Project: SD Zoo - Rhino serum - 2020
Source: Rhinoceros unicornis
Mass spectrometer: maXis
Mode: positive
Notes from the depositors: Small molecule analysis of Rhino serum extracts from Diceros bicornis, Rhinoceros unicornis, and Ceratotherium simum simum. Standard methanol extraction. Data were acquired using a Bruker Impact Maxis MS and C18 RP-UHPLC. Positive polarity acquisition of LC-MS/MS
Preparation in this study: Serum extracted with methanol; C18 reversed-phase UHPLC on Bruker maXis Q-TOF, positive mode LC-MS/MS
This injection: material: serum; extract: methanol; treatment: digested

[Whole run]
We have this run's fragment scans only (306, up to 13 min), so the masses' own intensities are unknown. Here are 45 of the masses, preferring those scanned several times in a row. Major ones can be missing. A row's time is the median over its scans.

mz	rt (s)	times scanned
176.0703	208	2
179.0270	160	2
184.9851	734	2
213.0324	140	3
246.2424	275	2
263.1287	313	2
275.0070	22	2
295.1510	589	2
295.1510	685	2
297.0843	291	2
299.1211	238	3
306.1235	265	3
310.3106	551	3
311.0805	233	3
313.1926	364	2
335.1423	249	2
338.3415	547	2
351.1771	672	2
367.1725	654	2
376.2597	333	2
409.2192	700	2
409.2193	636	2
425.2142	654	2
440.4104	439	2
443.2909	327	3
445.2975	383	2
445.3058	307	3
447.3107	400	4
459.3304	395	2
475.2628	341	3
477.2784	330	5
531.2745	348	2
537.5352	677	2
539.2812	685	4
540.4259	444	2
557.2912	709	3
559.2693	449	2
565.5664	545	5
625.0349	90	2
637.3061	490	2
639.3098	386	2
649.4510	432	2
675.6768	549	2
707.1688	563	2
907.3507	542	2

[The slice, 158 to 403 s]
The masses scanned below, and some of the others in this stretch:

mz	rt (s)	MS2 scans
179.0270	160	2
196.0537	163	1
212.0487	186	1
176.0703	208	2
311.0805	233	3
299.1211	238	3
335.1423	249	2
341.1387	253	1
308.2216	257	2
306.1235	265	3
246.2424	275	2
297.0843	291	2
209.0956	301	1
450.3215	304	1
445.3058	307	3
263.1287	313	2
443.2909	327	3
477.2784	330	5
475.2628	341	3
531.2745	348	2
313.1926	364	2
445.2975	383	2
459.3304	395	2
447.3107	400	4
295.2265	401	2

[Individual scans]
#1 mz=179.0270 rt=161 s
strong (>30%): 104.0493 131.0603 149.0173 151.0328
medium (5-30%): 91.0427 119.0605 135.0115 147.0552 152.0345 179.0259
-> Best ion formula, uncertain: C8H7N2OS+. (p = 0.59).
Peaks: 104.0493: C7H6N+ loss of CHNOS | 119.0605: C7H7N2+ loss of COS | 131.0603: C8H7N2+ loss of OS | 147.0552: C8H7N2O+ loss of S | 149.0173: C7H5N2S+ loss of CH2O | 151.0328: C7H7N2S+ loss of CO | 179.0259: precursor

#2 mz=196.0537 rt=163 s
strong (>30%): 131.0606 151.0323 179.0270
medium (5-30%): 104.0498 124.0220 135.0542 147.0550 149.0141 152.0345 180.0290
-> Likely formula C8H9N3OS ([M+H]+, ion C8H10N3OS+). (p = 0.72).
Peaks: 104.0498: C7H6N+ loss of CH4N2OS | 124.0220: C6H6NS+ loss of C2H4N2O | 131.0606: C8H7N2+ loss of H3NOS | 147.0550: C8H7N2O+ loss of H3NS | 151.0323: C7H7N2S+ loss of CH3NO | 179.0270: C8H7N2OS+ loss of NH3

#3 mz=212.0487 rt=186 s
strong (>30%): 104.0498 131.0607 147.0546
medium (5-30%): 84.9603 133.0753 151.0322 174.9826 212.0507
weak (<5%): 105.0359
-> Likely formula C8H9N3O2S ([M+H]+, ion C8H10N3O2S+). (p = 0.96).
Peaks: 104.0498: C7H6N+ loss of CH4N2O2S | 131.0607: C8H7N2+ loss of H3NO2S | 133.0753: C8H9N2+ loss of HNO2S | 147.0546: C8H7N2O+ loss of H3NOS | 151.0322: C7H7N2S+ loss of CH3NO2 | 212.0507: precursor
Possible structures for C8H9N3O2S [M+H]+ (probability): Cc1ccc2nc(S(N)(=O)=O)[nH]c2c1 (in silico) 0.15 | 2-amino-1H-indole-3-sulfonamide, Nc1[nH]c2ccccc2c1S(N)(=O)=O 0.07 | 4-methyl-1H-benzimidazole-2-sulfonamide, Cc1cccc2[nH]c(S(N)(=O)=O)nc12 0.05 | none of these 0.73

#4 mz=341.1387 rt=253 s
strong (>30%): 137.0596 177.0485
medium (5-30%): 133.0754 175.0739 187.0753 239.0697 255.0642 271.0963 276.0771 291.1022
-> The ion is C20H21O5+. (p = 0.98).
Peaks: 137.0596: C8H9O2+ | 187.0753: C12H11O2+ loss of C8H10O3 | 239.0697: C15H11O3+ loss of C5H10O2 | 255.0642: C15H11O4+ loss of C5H10O | 271.0963: C16H15O4+ loss of C4H6O | 276.0771: C18H12O3+• | 291.1022: C19H15O3+

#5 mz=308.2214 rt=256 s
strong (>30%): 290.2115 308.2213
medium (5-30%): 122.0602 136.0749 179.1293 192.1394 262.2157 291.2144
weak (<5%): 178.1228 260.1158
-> Likely formula C18H29NO3 ([M+H]+, ion C18H30NO3+). (p = 1.00). Likely class: Pyridines and derivatives.
Peaks: 122.0602: C7H8NO+ loss of C11H22O2 | 136.0749: C8H10NO+ loss of C10H20O2 | 178.1228: C11H16NO+ loss of C7H14O2 | 262.2157: C17H28NO+ loss of CH2O2 | 290.2115: C18H28NO2+ loss of H2O | 308.2213: precursor

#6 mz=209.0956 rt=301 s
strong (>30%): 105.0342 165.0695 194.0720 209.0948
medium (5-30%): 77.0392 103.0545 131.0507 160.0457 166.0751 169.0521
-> The ion is C15H13O+. Possibly formed in the source. (p = 1.00).
Peaks: 77.0392: C6H5+ loss of C9H8O | 103.0545: C8H7+ loss of C7H6O | 105.0342: C7H5O+ loss of C8H8 | 165.0695: C13H9+ loss of C2H4O | 194.0720: C14H10O+• | 209.0948: precursor

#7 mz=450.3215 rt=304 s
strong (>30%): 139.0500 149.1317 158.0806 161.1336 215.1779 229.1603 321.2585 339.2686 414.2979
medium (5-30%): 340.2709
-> Level 2: glycodeoxycholic acid | C26H43NO5 | [M+H]+ | C(=O)(O)CNC(=O)CCC(C)C1CCC2C3CCC4CC(O)CCC4(C)C3CC(O)C12C. (Steroids and steroid derivatives).
Peaks: 149.1317: C11H17+ | 158.0806: C7H12NO3+ | 321.2585: C24H33+ | 339.2686: C24H35O+

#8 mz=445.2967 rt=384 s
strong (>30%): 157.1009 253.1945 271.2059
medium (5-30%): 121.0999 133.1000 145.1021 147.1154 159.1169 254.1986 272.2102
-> Likely formula C27H40O5 ([M+H]+, ion C27H41O5+). (p = 0.95).
Peaks: 145.1021: C11H13+ | 157.1009: C12H13+ | 159.1169: C12H15+ | 253.1945: C19H25+ loss of C8H16O5 | 271.2059: C19H27O+ loss of C8H14O4

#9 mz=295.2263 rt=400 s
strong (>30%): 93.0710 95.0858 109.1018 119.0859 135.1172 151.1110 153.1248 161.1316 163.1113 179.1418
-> The ion is C18H31O3+. (p = 1.00).
Peaks: 95.0858: C7H11+ | 109.1018: C8H13+ loss of C10H18O3 | 119.0859: C9H11+ loss of C9H20O3 | 135.1172: C10H15+ loss of C8H16O3 | 151.1110: C10H15O+ loss of C8H16O2 | 161.1316: C12H17+ loss of C6H14O3 | 163.1113: C11H15O+ loss of C7H16O2

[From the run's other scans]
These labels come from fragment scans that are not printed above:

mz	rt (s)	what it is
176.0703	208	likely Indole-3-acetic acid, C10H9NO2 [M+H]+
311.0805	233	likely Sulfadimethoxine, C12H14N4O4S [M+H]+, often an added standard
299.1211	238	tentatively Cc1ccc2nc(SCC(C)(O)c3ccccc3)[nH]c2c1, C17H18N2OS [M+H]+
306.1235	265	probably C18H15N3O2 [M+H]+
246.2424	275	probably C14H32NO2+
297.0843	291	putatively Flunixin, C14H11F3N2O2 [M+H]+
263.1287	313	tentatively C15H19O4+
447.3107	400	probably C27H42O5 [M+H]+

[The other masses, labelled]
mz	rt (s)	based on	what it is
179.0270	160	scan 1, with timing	probably [M+H-NH3]+ of the molecule that gives 196.0537 (C8H9N3OS)
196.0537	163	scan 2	probably C8H9N3OS [M+H]+
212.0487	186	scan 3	probably C8H9N3O2S [M+H]+
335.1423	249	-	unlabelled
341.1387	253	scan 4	C20H21O5+
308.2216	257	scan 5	probably C18H29NO3 [M+H]+
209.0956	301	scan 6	C15H13O+
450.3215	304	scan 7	putatively glycodeoxycholic acid, C26H43NO5 [M+H]+
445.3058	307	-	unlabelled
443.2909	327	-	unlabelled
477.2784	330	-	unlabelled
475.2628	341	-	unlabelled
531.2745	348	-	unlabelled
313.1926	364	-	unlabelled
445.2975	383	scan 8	probably C27H40O5 [M+H]+
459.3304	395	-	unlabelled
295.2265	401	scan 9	C18H31O3+

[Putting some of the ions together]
- At 163 s, 2 masses probably come from one molecule, C8H9N3OS: 196.0537 [M+H]+ and 179.0270 [M+H-NH3]+.